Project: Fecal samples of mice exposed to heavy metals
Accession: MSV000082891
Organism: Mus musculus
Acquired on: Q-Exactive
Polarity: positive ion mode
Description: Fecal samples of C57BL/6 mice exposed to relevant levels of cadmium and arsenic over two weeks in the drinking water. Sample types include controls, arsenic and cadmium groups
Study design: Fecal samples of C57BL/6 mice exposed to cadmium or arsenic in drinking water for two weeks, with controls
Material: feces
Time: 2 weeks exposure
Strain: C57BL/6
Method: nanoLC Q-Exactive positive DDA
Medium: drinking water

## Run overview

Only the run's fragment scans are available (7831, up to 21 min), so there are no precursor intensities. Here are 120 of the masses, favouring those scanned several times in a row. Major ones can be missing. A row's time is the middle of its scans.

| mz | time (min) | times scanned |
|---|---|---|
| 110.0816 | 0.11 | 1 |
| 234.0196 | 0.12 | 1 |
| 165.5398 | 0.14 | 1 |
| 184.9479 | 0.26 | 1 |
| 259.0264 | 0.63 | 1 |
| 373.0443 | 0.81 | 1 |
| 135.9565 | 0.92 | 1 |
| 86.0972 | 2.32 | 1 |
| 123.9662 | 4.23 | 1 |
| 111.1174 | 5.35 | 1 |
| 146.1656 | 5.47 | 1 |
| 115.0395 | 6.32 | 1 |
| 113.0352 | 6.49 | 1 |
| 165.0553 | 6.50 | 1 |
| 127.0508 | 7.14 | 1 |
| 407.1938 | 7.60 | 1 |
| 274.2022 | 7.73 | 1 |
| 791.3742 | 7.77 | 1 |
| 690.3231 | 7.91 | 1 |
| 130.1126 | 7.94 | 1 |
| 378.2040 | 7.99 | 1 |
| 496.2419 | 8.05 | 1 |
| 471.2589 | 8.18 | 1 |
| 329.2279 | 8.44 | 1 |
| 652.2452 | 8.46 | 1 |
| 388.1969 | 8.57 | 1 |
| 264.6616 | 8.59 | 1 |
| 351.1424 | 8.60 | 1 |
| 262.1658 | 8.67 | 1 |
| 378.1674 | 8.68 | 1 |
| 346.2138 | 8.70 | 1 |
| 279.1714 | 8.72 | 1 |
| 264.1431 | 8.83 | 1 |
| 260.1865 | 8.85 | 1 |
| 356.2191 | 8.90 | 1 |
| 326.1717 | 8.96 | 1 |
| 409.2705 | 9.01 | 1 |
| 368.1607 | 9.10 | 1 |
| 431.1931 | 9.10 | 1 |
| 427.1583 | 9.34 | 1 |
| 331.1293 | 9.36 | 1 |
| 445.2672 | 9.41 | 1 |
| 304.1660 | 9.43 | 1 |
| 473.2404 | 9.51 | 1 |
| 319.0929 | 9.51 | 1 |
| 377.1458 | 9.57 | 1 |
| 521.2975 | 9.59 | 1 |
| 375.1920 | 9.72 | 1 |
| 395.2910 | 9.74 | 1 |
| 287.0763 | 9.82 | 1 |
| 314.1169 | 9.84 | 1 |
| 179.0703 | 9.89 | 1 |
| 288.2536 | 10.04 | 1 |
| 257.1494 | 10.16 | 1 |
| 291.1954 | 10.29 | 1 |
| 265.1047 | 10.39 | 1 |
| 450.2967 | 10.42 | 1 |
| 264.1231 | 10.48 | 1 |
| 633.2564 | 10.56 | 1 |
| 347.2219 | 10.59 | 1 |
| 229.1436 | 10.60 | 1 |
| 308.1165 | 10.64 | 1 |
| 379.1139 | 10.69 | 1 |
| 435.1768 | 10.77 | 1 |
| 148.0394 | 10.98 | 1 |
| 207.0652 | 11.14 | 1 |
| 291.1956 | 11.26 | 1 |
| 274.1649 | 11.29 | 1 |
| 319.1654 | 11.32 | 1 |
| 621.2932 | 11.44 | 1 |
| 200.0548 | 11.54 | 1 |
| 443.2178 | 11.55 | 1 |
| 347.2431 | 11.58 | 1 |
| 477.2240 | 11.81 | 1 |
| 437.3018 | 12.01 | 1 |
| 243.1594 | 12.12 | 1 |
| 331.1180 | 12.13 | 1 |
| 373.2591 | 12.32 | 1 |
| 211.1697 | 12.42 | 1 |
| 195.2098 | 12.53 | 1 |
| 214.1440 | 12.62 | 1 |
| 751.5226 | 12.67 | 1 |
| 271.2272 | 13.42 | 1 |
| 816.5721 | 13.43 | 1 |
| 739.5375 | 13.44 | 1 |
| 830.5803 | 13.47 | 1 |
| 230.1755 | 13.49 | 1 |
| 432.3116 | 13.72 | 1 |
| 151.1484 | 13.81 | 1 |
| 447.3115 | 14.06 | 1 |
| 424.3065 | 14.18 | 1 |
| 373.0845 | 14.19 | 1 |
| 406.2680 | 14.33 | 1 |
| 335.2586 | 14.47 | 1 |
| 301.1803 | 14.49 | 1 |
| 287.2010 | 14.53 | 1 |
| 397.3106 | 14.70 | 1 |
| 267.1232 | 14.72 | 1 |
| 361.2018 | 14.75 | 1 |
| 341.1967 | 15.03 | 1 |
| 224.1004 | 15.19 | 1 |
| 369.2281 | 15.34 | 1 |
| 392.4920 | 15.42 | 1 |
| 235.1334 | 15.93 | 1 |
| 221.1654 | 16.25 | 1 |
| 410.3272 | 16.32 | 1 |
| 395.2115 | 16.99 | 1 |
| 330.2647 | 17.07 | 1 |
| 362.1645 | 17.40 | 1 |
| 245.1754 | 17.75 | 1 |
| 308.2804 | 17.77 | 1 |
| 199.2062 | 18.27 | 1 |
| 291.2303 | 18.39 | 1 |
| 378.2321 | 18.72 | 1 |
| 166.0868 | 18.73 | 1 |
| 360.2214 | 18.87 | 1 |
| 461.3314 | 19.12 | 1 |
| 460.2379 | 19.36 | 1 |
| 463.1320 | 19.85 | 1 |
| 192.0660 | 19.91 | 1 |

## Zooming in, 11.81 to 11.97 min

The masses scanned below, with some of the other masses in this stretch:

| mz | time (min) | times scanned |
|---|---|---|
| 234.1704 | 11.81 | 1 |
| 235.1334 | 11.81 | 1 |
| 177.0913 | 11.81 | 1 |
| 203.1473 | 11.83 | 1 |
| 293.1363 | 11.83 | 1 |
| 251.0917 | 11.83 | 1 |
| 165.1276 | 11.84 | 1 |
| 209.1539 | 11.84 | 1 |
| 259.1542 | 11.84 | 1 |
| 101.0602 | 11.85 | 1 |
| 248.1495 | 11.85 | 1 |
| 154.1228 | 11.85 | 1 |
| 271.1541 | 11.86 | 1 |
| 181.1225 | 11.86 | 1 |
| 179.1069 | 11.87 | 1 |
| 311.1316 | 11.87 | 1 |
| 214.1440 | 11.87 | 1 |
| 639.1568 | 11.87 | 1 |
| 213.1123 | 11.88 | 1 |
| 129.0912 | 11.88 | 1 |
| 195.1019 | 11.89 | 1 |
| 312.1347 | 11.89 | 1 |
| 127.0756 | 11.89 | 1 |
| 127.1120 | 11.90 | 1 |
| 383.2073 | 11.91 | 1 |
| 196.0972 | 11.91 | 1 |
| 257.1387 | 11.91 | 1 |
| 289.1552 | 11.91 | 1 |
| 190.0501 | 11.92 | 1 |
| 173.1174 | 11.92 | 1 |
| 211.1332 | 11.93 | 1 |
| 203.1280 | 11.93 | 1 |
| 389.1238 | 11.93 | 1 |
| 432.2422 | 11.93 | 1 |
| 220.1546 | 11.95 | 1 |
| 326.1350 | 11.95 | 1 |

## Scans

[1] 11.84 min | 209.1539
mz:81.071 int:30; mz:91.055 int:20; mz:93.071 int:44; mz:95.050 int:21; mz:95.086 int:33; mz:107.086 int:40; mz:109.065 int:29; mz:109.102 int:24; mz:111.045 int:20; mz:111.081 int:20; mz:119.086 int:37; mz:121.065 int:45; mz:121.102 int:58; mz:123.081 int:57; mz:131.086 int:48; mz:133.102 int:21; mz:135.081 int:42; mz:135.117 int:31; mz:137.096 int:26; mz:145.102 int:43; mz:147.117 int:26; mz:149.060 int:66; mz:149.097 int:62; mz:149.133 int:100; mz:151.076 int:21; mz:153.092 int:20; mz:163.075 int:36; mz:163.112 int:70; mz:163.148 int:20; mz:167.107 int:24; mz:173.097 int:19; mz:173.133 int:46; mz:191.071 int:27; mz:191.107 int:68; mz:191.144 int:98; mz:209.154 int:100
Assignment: The ion is C13H21O2+. (p = 1.00).
Peaks:
  81.071: C6H9+
  91.055: C7H7+
  93.071: C7H9+
  95.050: C6H7O+
  95.086: C7H11+
  107.086: C8H11+
  109.065: C7H9O+
  109.102: C8H13+
  111.045: C6H7O2+ (C7H14 lost)
  111.081: C7H11O+ (C6H10O lost)
  119.086: C9H11+ (C4H10O2 lost)
  121.065: C8H9O+ (C5H12O lost)
  121.102: C9H13+ (C4H8O2 lost)
  123.081: C8H11O+ (C5H10O lost)
  131.086: C10H11+
  133.102: C10H13+ (C3H8O2 lost)
  135.081: C9H11O+ (C4H10O lost)
  135.117: C10H15+ (C3H6O2 lost)
  137.096: C9H13O+ (C4H8O lost)
  145.102: C11H13+
  147.117: C11H15+ (C2H6O2 lost)
  149.097: C10H13O+ (C3H8O lost)
  149.133: C11H17+ (C2H4O2 lost)
  151.076: C9H11O2+ (C4H10 lost)
  153.092: C9H13O2+ (C4H8 lost)
  163.112: C11H15O+ (C2H6O lost)
  163.148: C12H19+ (CH2O2 lost)
  167.107: C10H15O2+ (C3H6 lost)
  173.133: C13H17+ (2 H2O lost)
  191.144: C13H19O+ (H2O lost)
  209.154: C13H21O2+ (precursor)

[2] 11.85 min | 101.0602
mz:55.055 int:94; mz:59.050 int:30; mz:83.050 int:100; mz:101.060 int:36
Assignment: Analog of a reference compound (Cc1cc(O)c(C)o1); mass difference -12.0000, -C. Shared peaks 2, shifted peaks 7. That gives C5H8O2 ([M+H]+). The link is tentative.
Peaks:
  55.055: C4H7+ (CH2O2 lost)
  59.050: C3H7O+ (C2H2O lost)
  83.050: C5H7O+ (H2O lost)
  101.060: C5H9O2+ (precursor)

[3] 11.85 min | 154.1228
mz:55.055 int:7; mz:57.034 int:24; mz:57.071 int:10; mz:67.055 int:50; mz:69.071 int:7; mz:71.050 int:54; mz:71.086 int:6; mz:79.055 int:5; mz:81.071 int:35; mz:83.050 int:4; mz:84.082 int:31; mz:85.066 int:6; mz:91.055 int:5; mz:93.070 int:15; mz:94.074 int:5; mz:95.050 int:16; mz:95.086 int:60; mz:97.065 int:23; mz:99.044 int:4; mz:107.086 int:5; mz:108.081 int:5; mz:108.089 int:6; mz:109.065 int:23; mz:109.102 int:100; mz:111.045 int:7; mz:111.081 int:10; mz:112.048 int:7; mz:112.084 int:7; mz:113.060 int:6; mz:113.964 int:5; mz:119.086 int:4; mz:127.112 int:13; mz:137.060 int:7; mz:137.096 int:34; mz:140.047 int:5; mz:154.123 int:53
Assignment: The ion is C9H16NO+. (p = 0.99).
Peaks:
  55.055: C4H7+ (C5H9NO lost)
  57.034: C3H5O+ (C6H11N lost)
  57.071: C4H9+ (C5H7NO lost)
  67.055: C5H7+ (C4H9NO lost)
  69.071: C5H9+ (C4H7NO lost)
  71.050: C4H7O+ (C5H9N lost)
  71.086: C5H11+ (C4H5NO lost)
  79.055: C6H7+ (C3H9NO lost)
  81.071: C6H9+ (C3H7NO lost)
  83.050: C5H7O+ (C4H9N lost)
  84.082: C5H10N+ (C4H6O lost)
  85.066: C5H9O+ (C4H7N lost)
  91.055: C7H7+
  93.070: C7H9+ (C2H7NO lost)
  95.050: C6H7O+ (C3H9N lost)
  95.086: C7H11+ (C2H5NO lost)
  97.065: C6H9O+ (C3H7N lost)
  107.086: C8H11+ (CH5NO lost)
  108.081: C7H10N+ (C2H6O lost)
  109.065: C7H9O+ (C2H7N lost)
  109.102: C8H13+ (CH3NO lost)
  111.081: C7H11O+ (C2H5N lost)
  119.086: C9H11+ (H2O + NH3 lost)
  127.112: C8H15O+ (HCN lost)
  137.096: C9H13O+ (NH3 lost)
  154.123: C9H16NO+ (precursor)

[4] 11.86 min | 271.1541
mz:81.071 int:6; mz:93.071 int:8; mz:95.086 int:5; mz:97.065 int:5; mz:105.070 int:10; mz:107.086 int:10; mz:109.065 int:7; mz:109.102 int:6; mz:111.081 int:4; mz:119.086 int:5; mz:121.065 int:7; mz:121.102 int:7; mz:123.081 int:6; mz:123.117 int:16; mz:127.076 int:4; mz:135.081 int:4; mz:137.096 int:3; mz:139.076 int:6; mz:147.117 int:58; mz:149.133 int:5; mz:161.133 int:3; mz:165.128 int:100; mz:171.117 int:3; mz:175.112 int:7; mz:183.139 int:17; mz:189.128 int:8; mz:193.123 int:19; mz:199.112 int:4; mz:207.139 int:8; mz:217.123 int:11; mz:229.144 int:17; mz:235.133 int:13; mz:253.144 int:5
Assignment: C14H23O5+; most likely C14H22O5 as [M+H]+. No structure assigned. (p = 0.92).
Peaks:
  81.071: C6H9+
  93.071: C7H9+
  95.086: C7H11+
  97.065: C6H9O+
  105.070: C8H9+
  107.086: C8H11+
  109.065: C7H9O+
  109.102: C8H13+
  119.086: C9H11+
  121.065: C8H9O+
  121.102: C9H13+
  123.081: C8H11O+
  123.117: C9H15+
  127.076: C7H11O2+
  139.076: C8H11O2+
  147.117: C11H15+
  149.133: C11H17+
  165.128: C11H17O+
  175.112: C12H15O+
  183.139: C11H19O2+ (C3H4O3 lost)
  189.128: C13H17O+
  193.123: C12H17O2+ (C2H6O3 lost)
  207.139: C13H19O2+ (CH2O2 + H2O lost)
  217.123: C14H17O2+ (3 H2O lost)
  229.144: C12H21O4+ (C2H2O lost)
  235.133: C14H19O3+ (2 H2O lost)
  253.144: C14H21O4+ (H2O lost)

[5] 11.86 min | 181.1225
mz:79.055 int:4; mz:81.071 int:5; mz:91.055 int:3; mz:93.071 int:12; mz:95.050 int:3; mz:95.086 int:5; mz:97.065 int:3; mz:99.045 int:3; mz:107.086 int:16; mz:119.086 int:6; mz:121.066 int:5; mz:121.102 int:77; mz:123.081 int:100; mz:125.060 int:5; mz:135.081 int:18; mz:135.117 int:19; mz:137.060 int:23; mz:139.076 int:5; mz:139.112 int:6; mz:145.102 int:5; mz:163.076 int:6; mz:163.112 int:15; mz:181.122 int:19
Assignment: The ion is C11H17O2+. (p = 1.00).
Peaks:
  81.071: C6H9+
  93.071: C7H9+ (C4H8O2 lost)
  95.086: C7H11+ (C4H6O2 lost)
  107.086: C8H11+ (C3H6O2 lost)
  119.086: C9H11+ (C2H6O2 lost)
  121.066: C8H9O+ (C3H8O lost)
  121.102: C9H13+ (C2H4O2 lost)
  123.081: C8H11O+ (C3H6O lost)
  125.060: C7H9O2+ (C4H8 lost)
  135.081: C9H11O+ (C2H6O lost)
  135.117: C10H15+ (CH2O2 lost)
  137.060: C8H9O2+ (C3H8 lost)
  139.076: C8H11O2+ (C3H6 lost)
  139.112: C9H15O+ (C2H2O lost)
  145.102: C11H13+ (2 H2O lost)
  163.112: C11H15O+ (H2O lost)
  181.122: C11H17O2+ (precursor)

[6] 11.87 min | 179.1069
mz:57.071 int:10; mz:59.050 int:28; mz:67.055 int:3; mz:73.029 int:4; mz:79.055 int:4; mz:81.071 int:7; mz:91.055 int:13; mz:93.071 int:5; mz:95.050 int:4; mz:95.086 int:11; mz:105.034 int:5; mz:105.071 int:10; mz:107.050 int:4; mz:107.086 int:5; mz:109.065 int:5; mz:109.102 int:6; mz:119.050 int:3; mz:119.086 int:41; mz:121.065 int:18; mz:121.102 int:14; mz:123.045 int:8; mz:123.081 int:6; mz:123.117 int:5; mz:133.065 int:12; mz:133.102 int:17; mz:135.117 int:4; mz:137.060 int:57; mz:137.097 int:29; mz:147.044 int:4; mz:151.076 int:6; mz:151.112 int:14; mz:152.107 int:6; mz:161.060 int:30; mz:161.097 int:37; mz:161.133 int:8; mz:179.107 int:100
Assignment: The ion is C11H15O2+. (p = 1.00).
Peaks:
  57.071: C4H9+
  59.050: C3H7O+
  67.055: C5H7+
  73.029: C3H5O2+
  79.055: C6H7+
  81.071: C6H9+ (C5H6O2 lost)
  91.055: C7H7+ (C4H8O2 lost)
  93.071: C7H9+ (C4H6O2 lost)
  95.050: C6H7O+ (C5H8O lost)
  95.086: C7H11+ (C4H4O2 lost)
  105.034: C7H5O+ (C4H10O lost)
  105.071: C8H9+ (C3H6O2 lost)
  107.050: C7H7O+ (C4H8O lost)
  107.086: C8H11+ (C3H4O2 lost)
  109.065: C7H9O+ (C4H6O lost)
  109.102: C8H13+ (C3H2O2 lost)
  119.050: C8H7O+ (C3H8O lost)
  119.086: C9H11+ (C2H4O2 lost)
  121.065: C8H9O+ (C3H6O lost)
  121.102: C9H13+ (C2H2O2 lost)
  123.045: C7H7O2+ (C4H8 lost)
  123.081: C8H11O+ (C3H4O lost)
  123.117: C9H15+ (C2O2 lost)
  133.065: C9H9O+ (C2H6O lost)
  133.102: C10H13+ (CH2O2 lost)
  135.117: C10H15+ (CO2 lost)
  137.060: C8H9O2+ (C3H6 lost)
  137.097: C9H13O+ (C2H2O lost)
  151.076: C9H11O2+ (C2H4 lost)
  151.112: C10H15O+ (CO lost)
  161.097: C11H13O+ (H2O lost)
  179.107: C11H15O2+ (precursor)

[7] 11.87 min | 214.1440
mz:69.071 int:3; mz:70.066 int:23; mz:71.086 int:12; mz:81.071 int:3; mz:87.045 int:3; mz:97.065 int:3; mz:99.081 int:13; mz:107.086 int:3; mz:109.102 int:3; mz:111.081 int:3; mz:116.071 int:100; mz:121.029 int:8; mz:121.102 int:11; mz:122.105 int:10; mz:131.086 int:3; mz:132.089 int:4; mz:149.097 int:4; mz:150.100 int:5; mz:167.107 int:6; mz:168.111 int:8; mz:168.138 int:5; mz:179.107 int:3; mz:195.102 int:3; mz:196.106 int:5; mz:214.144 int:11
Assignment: C11H20NO3+; most likely C11H19NO3 as [M+H]+. No structure assigned. (p = 0.89).
Peaks:
  70.066: C4H8N+
  71.086: C5H11+
  99.081: C6H11O+
  116.071: C5H10NO2+ (C6H10O lost)
  121.102: C9H13+ (C2H7NO3 lost)
  167.107: C10H15O2+ (CH5NO lost)
  214.144: C11H20NO3+ (precursor)
Possible structures for C11H19NO3 [M+H]+ (probability):
  1-(4-methylpentanoyl)pyrrolidine-2-carboxylic acid, CC(C)CCC(=O)N1CCCC1C(=O)O (in silico): 0.11
  1-hexanoylpyrrolidine-2-carboxylic acid, CCCCCC(=O)N1CCCC1C(=O)O: 0.08
  other: 0.81

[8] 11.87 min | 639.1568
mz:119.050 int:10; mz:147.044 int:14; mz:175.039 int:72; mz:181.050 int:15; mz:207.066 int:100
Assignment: The ion is C28H31O17+. (p = 0.99).
Peaks:
  119.050: C8H7O+
  147.044: C9H7O2+
  175.039: C10H7O3+
  181.050: C9H9O4+
  207.066: C11H11O4+

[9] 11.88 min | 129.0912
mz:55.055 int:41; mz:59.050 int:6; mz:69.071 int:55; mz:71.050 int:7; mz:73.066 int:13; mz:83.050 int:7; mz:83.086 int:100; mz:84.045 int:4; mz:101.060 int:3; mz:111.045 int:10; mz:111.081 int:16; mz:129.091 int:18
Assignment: C7H13O2+; most likely C7H12O2 as [M+H]+. No structure assigned. (p = 0.90).
Peaks:
  55.055: C4H7+ (C3H6O2 lost)
  59.050: C3H7O+ (C4H6O lost)
  69.071: C5H9+ (C2H4O2 lost)
  71.050: C4H7O+ (C3H6O lost)
  73.066: C4H9O+ (C3H4O lost)
  83.050: C5H7O+ (C2H6O lost)
  83.086: C6H11+ (CH2O2 lost)
  111.081: C7H11O+ (H2O lost)
  129.091: C7H13O2+ (precursor)

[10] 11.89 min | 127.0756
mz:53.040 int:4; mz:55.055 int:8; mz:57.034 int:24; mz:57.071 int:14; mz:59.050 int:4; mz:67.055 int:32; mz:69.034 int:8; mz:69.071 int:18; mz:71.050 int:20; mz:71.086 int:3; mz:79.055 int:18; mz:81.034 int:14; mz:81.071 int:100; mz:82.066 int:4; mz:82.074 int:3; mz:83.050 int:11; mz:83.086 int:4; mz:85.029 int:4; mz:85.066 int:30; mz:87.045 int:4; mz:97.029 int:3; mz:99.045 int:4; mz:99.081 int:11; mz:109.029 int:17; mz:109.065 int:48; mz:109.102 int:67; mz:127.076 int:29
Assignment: C7H11O2+; most likely C7H10O2 as [M+H]+. No structure assigned. (p = 0.87).
Peaks:
  55.055: C4H7+ (C3H4O2 lost)
  57.034: C3H5O+ (C4H6O lost)
  57.071: C4H9+ (C3H2O2 lost)
  67.055: C5H7+ (C2H4O2 lost)
  69.034: C4H5O+ (C3H6O lost)
  69.071: C5H9+ (C2H2O2 lost)
  71.050: C4H7O+ (C3H4O lost)
  79.055: C6H7+ (CH4O2 lost)
  81.034: C5H5O+ (C2H6O lost)
  81.071: C6H9+ (CH2O2 lost)
  83.050: C5H7O+ (C2H4O lost)
  83.086: C6H11+ (CO2 lost)
  85.029: C4H5O2+ (C3H6 lost)
  85.066: C5H9O+ (C2H2O lost)
  87.045: C4H7O2+ (C3H4 lost)
  99.045: C5H7O2+ (C2H4 lost)
  99.081: C6H11O+ (CO lost)
  109.065: C7H9O+ (H2O lost)
  127.076: C7H11O2+ (precursor)

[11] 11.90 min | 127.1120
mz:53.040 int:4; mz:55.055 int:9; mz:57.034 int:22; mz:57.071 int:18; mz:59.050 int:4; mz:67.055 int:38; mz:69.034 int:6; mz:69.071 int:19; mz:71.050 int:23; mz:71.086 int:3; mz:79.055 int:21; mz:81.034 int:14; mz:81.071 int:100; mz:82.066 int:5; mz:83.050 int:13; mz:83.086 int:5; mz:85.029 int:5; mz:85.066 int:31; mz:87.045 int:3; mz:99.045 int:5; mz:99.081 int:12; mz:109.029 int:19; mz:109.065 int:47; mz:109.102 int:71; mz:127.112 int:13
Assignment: C8H15O+; most likely C8H14O as [M+H]+. No structure assigned. (p = 0.86).
Peaks:
  55.055: C4H7+ (C4H8O lost)
  57.034: C3H5O+ (C5H10 lost)
  57.071: C4H9+ (C4H6O lost)
  59.050: C3H7O+ (C5H8 lost)
  67.055: C5H7+ (C3H8O lost)
  69.034: C4H5O+ (C4H10 lost)
  69.071: C5H9+ (C3H6O lost)
  71.050: C4H7O+ (C4H8 lost)
  79.055: C6H7+
  81.071: C6H9+ (C2H6O lost)
  83.050: C5H7O+ (C3H8 lost)
  83.086: C6H11+ (C2H4O lost)
  85.066: C5H9O+ (C3H6 lost)
  99.081: C6H11O+ (C2H4 lost)
  109.102: C8H13+ (H2O lost)
  127.112: C8H15O+ (precursor)

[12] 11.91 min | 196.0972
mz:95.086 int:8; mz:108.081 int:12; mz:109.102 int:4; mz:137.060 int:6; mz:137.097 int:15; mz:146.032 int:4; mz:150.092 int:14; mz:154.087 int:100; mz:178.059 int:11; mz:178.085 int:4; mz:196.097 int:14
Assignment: C10H14NO3+; most likely C10H13NO3 as [M+H]+. No structure assigned. (p = 0.84).
Peaks:
  95.086: C7H11+
  108.081: C7H10N+ (C3H4O3 lost)
  137.060: C8H9O2+ (C2H5NO lost)
  137.097: C9H13O+ (CHNO2 lost)
  150.092: C9H12NO+ (CH2O2 lost)
  154.087: C8H12NO2+ (C2H2O lost)
  196.097: C10H14NO3+ (precursor)

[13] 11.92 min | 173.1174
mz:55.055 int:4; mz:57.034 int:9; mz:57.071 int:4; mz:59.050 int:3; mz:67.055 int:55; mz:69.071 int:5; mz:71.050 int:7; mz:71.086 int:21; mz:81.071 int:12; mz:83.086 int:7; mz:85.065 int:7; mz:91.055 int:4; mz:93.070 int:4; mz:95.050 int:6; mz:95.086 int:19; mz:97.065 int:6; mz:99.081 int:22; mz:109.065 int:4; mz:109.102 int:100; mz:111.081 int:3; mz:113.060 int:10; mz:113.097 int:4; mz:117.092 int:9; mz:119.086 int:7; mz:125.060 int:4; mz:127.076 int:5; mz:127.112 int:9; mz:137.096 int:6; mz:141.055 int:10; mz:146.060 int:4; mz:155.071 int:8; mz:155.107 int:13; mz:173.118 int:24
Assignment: Level 3: related to FA 9:2, with +H2O (+18.0106 Da). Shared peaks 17, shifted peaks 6. Ion formula C9H17O3+. Likely change: water added: a hydrated form, or a less dehydrated ion of the same compound. The link is tentative.
Peaks:
  55.055: C4H7+
  57.034: C3H5O+
  57.071: C4H9+
  59.050: C3H7O+
  67.055: C5H7+
  69.071: C5H9+
  71.050: C4H7O+
  81.071: C6H9+ (C3H8O3 lost)
  83.086: C6H11+ (C3H6O3 lost)
  85.065: C5H9O+ (C4H8O2 lost)
  91.055: C7H7+
  93.070: C7H9+
  95.050: C6H7O+
  95.086: C7H11+ (C2H6O3 lost)
  97.065: C6H9O+ (C3H8O2 lost)
  99.081: C6H11O+ (C3H6O2 lost)
  109.065: C7H9O+
  109.102: C8H13+ (CH2O2 + H2O lost)
  111.081: C7H11O+ (C2H6O2 lost)
  113.060: C6H9O2+ (C3H8O lost)
  113.097: C7H13O+ (C2H4O2 lost)
  117.092: C6H13O2+ (C3H4O lost)
  119.086: C9H11+ (3 H2O lost)
  127.076: C7H11O2+ (C2H6O lost)
  127.112: C8H15O+ (CH2O2 lost)
  137.096: C9H13O+ (2 H2O lost)
  155.107: C9H15O2+ (H2O lost)
  173.118: C9H17O3+ (precursor)

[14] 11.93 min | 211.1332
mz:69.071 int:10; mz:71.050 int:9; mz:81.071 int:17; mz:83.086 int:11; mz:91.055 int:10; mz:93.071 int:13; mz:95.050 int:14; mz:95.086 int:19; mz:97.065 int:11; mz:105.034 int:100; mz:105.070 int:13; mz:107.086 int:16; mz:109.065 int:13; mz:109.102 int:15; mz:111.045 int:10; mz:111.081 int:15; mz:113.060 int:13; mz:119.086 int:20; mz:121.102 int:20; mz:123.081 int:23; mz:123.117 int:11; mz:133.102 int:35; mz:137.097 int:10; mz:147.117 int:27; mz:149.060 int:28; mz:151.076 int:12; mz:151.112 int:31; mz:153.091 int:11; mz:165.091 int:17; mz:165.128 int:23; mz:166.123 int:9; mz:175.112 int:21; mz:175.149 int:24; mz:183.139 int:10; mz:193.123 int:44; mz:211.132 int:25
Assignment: C12H19O3+; most likely C12H18O3 as [M+H]+. No structure assigned. (p = 0.78).
Peaks:
  69.071: C5H9+
  71.050: C4H7O+
  81.071: C6H9+
  83.086: C6H11+
  91.055: C7H7+
  93.071: C7H9+
  95.050: C6H7O+
  95.086: C7H11+
  97.065: C6H9O+
  105.034: C7H5O+
  105.070: C8H9+
  107.086: C8H11+
  109.065: C7H9O+
  109.102: C8H13+
  111.045: C6H7O2+
  111.081: C7H11O+
  113.060: C6H9O2+ (C6H10O lost)
  119.086: C9H11+ (C3H8O3 lost)
  121.102: C9H13+ (C3H6O3 lost)
  123.081: C8H11O+ (C4H8O2 lost)
  123.117: C9H15+ (C3H4O3 lost)
  133.102: C10H13+ (C2H6O3 lost)
  137.097: C9H13O+ (C3H6O2 lost)
  147.117: C11H15+ (CH2O2 + H2O lost)
  149.060: C9H9O2+
  151.076: C9H11O2+ (C3H8O lost)
  151.112: C10H15O+ (C2H4O2 lost)
  153.091: C9H13O2+ (C3H6O lost)
  165.091: C10H13O2+ (C2H6O lost)
  165.128: C11H17O+ (CH2O2 lost)
  175.112: C12H15O+ (2 H2O lost)
  183.139: C11H19O2+ (CO lost)
  193.123: C12H17O2+ (H2O lost)
  211.132: C12H19O3+ (precursor)

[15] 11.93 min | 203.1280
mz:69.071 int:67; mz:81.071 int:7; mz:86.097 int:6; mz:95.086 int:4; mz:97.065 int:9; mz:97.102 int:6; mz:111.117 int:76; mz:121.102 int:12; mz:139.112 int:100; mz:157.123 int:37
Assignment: The ion is C10H19O4+. (p = 1.00).
Peaks:
  69.071: C5H9+
  81.071: C6H9+
  95.086: C7H11+
  97.065: C6H9O+
  97.102: C7H13+
  111.117: C8H15+ (C2H4O4 lost)
  121.102: C9H13+
  139.112: C9H15O+ (CH2O2 + H2O lost)
  157.123: C9H17O2+ (CH2O2 lost)

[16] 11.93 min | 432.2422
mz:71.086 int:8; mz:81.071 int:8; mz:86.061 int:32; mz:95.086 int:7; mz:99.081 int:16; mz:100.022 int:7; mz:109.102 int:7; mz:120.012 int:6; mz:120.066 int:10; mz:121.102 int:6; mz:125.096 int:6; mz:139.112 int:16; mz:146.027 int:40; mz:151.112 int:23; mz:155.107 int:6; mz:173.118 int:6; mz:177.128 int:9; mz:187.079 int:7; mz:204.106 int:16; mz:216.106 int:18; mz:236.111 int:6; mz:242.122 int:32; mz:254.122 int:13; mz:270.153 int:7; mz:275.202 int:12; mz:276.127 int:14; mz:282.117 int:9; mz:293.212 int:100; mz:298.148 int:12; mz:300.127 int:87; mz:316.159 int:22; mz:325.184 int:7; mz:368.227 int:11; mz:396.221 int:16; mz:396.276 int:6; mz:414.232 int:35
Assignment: C21H38NO6S+; most likely C21H37NO6S as [M+H]+. No structure assigned. (p = 0.93).
Peaks:
  71.086: C5H11+
  81.071: C6H9+
  86.061: C4H8NO+
  95.086: C7H11+
  99.081: C6H11O+
  100.022: C4H6NS+
  109.102: C8H13+
  120.012: C3H6NO2S+
  120.066: C4H10NO3+
  121.102: C9H13+
  125.096: C8H13O+
  139.112: C9H15O+
  146.027: C5H8NO2S+
  151.112: C10H15O+
  155.107: C9H15O2+
  173.118: C9H17O3+
  177.128: C12H17O+
  187.079: C9H15O2S+
  204.106: C9H18NO2S+
  216.106: C10H18NO2S+
  236.111: C13H18NOS+
  242.122: C12H20NO2S+
  254.122: C13H20NO2S+
  270.153: C14H24NO2S+
  275.202: C18H27O2+
  276.127: C12H22NO4S+
  293.212: C18H29O3+
  298.148: C15H24NO3S+
  300.127: C14H22NO4S+
  316.159: C15H26NO4S+
  325.184: C18H29O3S+
  368.227: C20H34NO3S+ (CH2O2 + H2O lost)
  396.221: C21H34NO4S+ (2 H2O lost)
  414.232: C21H36NO5S+ (H2O lost)

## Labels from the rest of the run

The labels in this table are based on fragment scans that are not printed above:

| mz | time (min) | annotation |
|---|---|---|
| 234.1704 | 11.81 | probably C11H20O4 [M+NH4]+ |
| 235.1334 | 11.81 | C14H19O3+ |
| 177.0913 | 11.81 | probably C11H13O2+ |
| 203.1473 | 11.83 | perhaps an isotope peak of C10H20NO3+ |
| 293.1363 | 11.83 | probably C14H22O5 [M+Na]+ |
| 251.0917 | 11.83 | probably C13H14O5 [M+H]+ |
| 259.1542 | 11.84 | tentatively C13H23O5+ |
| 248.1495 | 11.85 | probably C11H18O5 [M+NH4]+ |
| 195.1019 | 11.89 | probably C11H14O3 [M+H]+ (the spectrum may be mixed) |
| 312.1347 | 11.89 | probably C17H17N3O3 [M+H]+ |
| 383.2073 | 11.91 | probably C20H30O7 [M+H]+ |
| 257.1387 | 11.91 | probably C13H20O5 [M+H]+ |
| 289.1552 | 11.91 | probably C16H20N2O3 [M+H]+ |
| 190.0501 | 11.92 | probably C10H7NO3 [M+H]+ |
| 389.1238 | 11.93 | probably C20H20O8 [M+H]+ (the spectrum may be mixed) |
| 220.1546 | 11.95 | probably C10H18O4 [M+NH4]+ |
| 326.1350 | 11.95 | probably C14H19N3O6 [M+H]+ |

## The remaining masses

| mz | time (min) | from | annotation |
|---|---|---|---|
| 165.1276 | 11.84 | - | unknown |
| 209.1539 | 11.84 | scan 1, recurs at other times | C13H21O2+ (perhaps background, or a peak's tail) |
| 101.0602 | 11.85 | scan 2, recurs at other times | probably C5H8O2 [M+H]+ (perhaps background, or a peak's tail) |
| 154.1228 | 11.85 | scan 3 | C9H16NO+ |
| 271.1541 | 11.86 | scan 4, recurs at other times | probably C14H22O5 [M+H]+ (perhaps background, or a peak's tail) |
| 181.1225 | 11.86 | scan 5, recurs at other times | C11H17O2+ (perhaps background, or a peak's tail) |
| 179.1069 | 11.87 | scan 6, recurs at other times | C11H15O2+ (perhaps background, or a peak's tail) |
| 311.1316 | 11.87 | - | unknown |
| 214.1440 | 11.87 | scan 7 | probably C11H19NO3 [M+H]+ |
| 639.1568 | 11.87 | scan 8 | C28H31O17+ |
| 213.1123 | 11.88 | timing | probably [M+H-H2O]+ of the molecule that gives 248.1495 (C11H18O5) |
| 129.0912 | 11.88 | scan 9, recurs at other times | probably C7H12O2 [M+H]+ (perhaps background, or a peak's tail) |
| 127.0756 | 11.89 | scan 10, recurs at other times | probably C7H10O2 [M+H]+ (perhaps background, or a peak's tail) |
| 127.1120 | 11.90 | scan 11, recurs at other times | probably C8H14O [M+H]+ (perhaps background, or a peak's tail) |
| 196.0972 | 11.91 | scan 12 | probably C10H13NO3 [M+H]+ |
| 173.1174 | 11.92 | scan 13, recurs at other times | C9H17O3+ (perhaps background, or a peak's tail) |
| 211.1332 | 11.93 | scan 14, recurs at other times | probably C12H18O3 [M+H]+ (perhaps background, or a peak's tail) |
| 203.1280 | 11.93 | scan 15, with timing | probably [M+H]+ of the molecule that gives 220.1546 (C10H18O4) |
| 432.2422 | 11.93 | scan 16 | probably C21H37NO6S [M+H]+ |

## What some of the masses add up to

- At 11.85 min, 2 masses probably come from one molecule, C11H18O5: 248.1495 [M+NH4]+ and 213.1123 [M+H-H2O]+.
- At 11.95 min, 2 masses probably come from one molecule, C10H18O4: 220.1546 [M+NH4]+ and 203.1280 [M+H]+.